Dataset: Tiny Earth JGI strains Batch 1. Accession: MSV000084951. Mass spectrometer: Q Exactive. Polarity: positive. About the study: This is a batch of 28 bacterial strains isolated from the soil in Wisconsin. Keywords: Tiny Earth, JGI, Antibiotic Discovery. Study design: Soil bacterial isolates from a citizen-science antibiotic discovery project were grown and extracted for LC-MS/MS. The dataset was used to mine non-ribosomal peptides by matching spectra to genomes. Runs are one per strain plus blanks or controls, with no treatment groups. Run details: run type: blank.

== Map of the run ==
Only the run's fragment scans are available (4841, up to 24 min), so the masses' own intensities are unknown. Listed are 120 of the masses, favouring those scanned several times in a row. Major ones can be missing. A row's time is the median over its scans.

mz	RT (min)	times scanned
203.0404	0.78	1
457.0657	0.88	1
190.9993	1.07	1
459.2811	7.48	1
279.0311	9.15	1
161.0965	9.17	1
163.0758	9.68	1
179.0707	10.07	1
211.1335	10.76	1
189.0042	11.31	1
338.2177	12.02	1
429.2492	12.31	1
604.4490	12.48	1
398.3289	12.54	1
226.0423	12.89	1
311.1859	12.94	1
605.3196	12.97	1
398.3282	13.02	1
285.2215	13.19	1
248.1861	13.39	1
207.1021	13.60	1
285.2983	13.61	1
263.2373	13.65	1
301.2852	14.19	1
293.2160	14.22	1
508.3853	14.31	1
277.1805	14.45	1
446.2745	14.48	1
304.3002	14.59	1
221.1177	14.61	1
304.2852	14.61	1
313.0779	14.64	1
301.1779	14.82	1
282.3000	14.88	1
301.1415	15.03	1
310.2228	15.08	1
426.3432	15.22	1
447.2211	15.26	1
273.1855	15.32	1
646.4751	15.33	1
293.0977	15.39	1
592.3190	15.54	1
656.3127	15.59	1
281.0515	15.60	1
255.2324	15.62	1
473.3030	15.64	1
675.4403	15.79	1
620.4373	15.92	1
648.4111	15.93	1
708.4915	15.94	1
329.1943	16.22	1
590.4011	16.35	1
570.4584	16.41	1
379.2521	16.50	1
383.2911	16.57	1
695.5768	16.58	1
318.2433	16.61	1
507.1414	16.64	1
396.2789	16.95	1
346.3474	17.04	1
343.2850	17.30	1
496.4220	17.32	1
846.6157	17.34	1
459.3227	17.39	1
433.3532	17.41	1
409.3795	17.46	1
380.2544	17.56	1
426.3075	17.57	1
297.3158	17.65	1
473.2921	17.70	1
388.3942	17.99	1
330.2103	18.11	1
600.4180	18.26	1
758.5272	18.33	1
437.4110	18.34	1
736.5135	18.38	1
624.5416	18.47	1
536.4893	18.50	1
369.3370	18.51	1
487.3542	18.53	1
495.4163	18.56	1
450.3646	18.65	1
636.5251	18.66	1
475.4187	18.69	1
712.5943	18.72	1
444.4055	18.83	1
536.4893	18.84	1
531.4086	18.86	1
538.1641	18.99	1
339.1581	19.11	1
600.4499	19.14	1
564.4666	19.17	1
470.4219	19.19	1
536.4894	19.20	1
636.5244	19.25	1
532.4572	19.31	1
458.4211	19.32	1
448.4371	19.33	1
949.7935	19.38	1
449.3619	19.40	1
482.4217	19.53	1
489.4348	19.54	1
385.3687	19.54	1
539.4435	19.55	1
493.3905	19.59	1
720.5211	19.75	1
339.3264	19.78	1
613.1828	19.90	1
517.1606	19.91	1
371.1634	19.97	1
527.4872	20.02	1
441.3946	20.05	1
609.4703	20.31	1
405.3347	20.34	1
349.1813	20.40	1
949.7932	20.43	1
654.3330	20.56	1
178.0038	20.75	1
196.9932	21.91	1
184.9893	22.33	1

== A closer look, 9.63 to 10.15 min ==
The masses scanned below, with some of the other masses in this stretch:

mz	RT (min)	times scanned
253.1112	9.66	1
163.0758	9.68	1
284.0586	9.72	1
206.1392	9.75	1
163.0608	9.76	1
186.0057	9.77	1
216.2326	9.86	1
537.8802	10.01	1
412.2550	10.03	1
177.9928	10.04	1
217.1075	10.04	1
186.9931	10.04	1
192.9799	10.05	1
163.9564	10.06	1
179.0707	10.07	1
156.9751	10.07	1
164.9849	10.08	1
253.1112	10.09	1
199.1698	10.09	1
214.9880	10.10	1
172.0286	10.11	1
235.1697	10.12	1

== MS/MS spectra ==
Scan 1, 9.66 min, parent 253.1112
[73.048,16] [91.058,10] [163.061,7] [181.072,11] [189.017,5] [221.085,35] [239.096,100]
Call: Losses from the precursor: CH4O to 221.085, C6H12O6 to 73.048. Small ions: 163.061 C6H11O5+. Candidate ion formulas, none certain: C10H21O5S+, score 0.32.

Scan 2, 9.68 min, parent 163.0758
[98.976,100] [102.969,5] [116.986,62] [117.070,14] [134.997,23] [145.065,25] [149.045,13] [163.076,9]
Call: Reads as calcium adduct ion (CaC4H15N2O2+).

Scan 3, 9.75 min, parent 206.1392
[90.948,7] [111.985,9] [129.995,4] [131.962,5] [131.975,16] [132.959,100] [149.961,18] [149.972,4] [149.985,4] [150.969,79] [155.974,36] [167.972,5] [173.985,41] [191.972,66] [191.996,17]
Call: Ion formula probably C9H20NO4+. Some main peaks are unassigned, so the spectrum may be mixed.

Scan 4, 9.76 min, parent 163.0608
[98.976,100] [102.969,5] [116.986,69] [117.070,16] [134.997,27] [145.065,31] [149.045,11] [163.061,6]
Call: Small ions: 149.045 C5H9O5+.

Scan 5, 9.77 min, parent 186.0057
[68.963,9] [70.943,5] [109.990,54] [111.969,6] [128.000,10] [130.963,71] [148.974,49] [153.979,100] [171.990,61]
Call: Likely inorganic or metal-containing ion.

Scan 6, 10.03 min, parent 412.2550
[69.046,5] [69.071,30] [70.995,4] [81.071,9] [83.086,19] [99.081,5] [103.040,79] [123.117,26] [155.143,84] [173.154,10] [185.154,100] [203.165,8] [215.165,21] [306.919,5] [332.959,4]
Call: C18H38NO9+; most likely C18H34O9 as [M+NH4]+. No structure assigned.
Peak assignments:
  69.071 C5H9+
  81.071 C6H9+
  83.086 C6H11+
  99.081 C6H11O+
  103.040 C4H7O3+
  123.117 C9H15+
  155.143 C10H19O+
  173.154 C10H21O2+
  185.154 C11H21O2+
  203.165 C11H23O3+
  215.165 C12H23O3+ (loss of C6H15NO6)

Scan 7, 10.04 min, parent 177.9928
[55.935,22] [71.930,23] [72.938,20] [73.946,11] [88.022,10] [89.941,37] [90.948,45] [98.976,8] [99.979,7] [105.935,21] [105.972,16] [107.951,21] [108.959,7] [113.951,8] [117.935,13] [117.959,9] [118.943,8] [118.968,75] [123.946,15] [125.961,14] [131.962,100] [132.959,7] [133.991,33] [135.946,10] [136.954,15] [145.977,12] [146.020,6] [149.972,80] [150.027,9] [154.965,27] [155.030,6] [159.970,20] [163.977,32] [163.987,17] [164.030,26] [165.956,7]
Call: Likely inorganic or metal-containing ion.

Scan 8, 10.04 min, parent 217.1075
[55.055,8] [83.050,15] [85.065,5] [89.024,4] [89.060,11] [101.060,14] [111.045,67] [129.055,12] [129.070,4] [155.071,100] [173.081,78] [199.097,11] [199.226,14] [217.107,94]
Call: [M+H]+ of C10H16O5; best candidate, uncertain: Lactone G (AA-DEG), O=C1CCCCC(=O)OCCOCCO1.
Peak assignments:
  55.055 C4H7+ (loss of C6H10O5)
  83.050 C5H7O+ (loss of C5H10O4)
  85.065 C5H9O+ (loss of C5H8O4)
  89.024 C3H5O3+ (loss of C7H12O2)
  89.060 C4H9O2+ (loss of C6H8O3)
  101.060 C5H9O2+ (loss of C5H8O3)
  111.045 C6H7O2+ (loss of C4H10O3)
  129.055 C6H9O3+ (loss of C4H8O2)
  155.071 C8H11O3+ (loss of C2H6O2)
  173.081 C8H13O4+ (loss of C2H4O)
  199.097 C10H15O4+ (loss of H2O)
  217.107 C10H17O5+ precursor
Candidates for C10H16O5 [M+H]+, with the chance of each:
  Lactone G (AA-DEG), O=C1CCCCC(=O)OCCOCCO1 (0.61)
  not listed (0.39)

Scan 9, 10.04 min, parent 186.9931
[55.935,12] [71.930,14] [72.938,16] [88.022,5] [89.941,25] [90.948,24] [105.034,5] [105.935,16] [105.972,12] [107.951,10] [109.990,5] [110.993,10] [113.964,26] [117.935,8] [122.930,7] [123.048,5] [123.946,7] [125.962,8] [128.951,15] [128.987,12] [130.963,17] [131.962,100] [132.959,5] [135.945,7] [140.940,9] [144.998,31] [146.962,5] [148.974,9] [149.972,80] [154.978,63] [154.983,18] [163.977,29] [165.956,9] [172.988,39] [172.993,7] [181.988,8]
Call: Likely inorganic or metal-containing ion.

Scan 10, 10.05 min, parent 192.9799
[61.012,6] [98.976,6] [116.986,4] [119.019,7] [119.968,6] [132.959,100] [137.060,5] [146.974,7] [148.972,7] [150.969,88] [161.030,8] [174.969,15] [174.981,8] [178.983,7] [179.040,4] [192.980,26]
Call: Reads as iron adduct ion (FeC4H9O5+).

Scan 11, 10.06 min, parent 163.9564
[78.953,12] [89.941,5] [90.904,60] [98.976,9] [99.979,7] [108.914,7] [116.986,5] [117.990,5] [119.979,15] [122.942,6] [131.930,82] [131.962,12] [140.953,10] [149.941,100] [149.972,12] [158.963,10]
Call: Likely inorganic or metal-containing ion.

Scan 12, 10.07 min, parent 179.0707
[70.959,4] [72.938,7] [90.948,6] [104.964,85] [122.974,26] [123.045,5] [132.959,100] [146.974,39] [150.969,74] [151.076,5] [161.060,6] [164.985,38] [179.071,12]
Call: Ion formula probably C10H11O3+. This spectrum alone may not be enough to confirm it. Some main peaks are unassigned, so the spectrum may be mixed.

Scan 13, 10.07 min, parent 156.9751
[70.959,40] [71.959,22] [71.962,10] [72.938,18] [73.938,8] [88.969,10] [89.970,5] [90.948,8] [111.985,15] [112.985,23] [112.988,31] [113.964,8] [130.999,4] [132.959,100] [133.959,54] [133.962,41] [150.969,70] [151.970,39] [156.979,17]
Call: Likely inorganic or metal-containing ion.

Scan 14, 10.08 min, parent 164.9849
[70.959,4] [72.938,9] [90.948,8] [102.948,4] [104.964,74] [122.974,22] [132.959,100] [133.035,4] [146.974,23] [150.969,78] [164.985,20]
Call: Likely inorganic or metal-containing ion.

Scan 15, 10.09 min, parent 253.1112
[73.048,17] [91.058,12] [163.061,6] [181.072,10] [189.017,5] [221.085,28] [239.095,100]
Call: Losses from the precursor: CH4O to 221.085, C6H10O5 to 91.058, C6H12O6 to 73.048. Small ions: 163.061 C6H11O5+. Candidate ion formulas, none certain: C10H21O5S+, score 0.27.

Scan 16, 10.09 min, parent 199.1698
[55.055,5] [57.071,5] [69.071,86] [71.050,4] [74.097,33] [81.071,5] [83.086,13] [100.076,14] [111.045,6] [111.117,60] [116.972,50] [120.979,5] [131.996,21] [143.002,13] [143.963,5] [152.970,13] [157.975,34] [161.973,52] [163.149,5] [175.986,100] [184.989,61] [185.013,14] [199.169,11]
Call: The ion is C12H23O2+. Some main peaks are unassigned, so the spectrum may be mixed.

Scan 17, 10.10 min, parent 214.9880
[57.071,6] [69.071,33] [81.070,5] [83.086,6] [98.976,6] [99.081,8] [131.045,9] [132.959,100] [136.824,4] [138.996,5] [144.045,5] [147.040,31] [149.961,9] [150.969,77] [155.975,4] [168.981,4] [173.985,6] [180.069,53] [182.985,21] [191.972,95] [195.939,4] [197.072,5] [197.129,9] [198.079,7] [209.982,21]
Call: Likely inorganic or metal-containing ion.

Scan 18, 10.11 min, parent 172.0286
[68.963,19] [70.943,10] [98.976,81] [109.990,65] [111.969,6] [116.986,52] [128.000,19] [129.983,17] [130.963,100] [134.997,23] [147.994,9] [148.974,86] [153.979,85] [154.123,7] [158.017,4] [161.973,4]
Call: Likely inorganic or metal-containing ion.

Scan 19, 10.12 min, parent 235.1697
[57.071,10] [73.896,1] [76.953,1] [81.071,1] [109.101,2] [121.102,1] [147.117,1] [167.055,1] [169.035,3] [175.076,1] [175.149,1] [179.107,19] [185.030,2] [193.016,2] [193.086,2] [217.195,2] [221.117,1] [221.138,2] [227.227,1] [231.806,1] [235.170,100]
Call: C15H23O2+; most likely C15H22O2 as [M+H]+. No structure assigned.
Peak assignments:
  57.071 C4H9+ (loss of C11H14O2)
  81.071 C6H9+ (loss of C9H14O2)
  109.101 C8H13+ (loss of C7H10O2)
  121.102 C9H13+ (loss of C6H10O2)
  147.117 C11H15+ (loss of C4H8O2)
  175.149 C13H19+ (loss of C2H4O2)
  179.107 C11H15O2+ (loss of C4H8)
  235.170 C15H23O2+ precursor
Candidates for C15H22O2 [M+H]+, with the chance of each:
  3,5-Ditert-butyl-4-hydroxybenzaldehyde, CC(C)(C)c1cc(C=O)cc(C(C)(C)C)c1O (0.39)
  3,5-Di-tert-butylsalicylaldehyde, CC(C)(C)c1cc(C=O)c(O)c(C(C)(C)C)c1 (0.06)
  not listed (0.55)

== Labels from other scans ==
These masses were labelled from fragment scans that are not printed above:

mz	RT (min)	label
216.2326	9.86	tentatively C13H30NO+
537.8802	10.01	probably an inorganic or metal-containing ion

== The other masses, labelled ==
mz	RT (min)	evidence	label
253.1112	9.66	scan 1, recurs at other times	not assigned (perhaps background, or a peak's tail)
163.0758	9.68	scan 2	probably a calcium adduct ion
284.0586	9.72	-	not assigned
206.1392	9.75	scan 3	tentatively C9H20NO4+ (the spectrum may be mixed)
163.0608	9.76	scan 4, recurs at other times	not assigned (perhaps background, or a peak's tail)
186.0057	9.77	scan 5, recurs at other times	probably an inorganic or metal-containing ion (perhaps background, or a peak's tail)
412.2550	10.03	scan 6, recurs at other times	probably C18H34O9 [M+NH4]+ (perhaps background, or a peak's tail)
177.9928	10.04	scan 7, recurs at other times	probably an inorganic or metal-containing ion (perhaps background, or a peak's tail)
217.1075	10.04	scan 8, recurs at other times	tentatively Lactone G (AA-DEG), C10H16O5 [M+H]+, usually a lab contaminant (perhaps background, or a peak's tail)
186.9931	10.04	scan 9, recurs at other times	probably an inorganic or metal-containing ion (perhaps background, or a peak's tail)
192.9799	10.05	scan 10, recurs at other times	probably an iron adduct ion (perhaps background, or a peak's tail)
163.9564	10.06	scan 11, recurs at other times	probably an inorganic or metal-containing ion (perhaps background, or a peak's tail)
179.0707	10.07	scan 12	tentatively C10H11O3+ (the spectrum may be mixed)
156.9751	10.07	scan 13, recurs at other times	probably an inorganic or metal-containing ion (perhaps background, or a peak's tail)
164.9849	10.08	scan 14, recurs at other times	probably an inorganic or metal-containing ion (perhaps background, or a peak's tail)
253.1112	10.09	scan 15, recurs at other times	not assigned (perhaps background, or a peak's tail)
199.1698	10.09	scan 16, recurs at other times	probably C12H23O2+ (the spectrum may be mixed) (perhaps background, or a peak's tail)
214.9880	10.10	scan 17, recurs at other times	probably an inorganic or metal-containing ion (perhaps background, or a peak's tail)
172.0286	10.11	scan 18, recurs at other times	probably an inorganic or metal-containing ion (perhaps background, or a peak's tail)
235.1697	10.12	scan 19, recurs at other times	probably C15H22O2 [M+H]+ (perhaps background, or a peak's tail)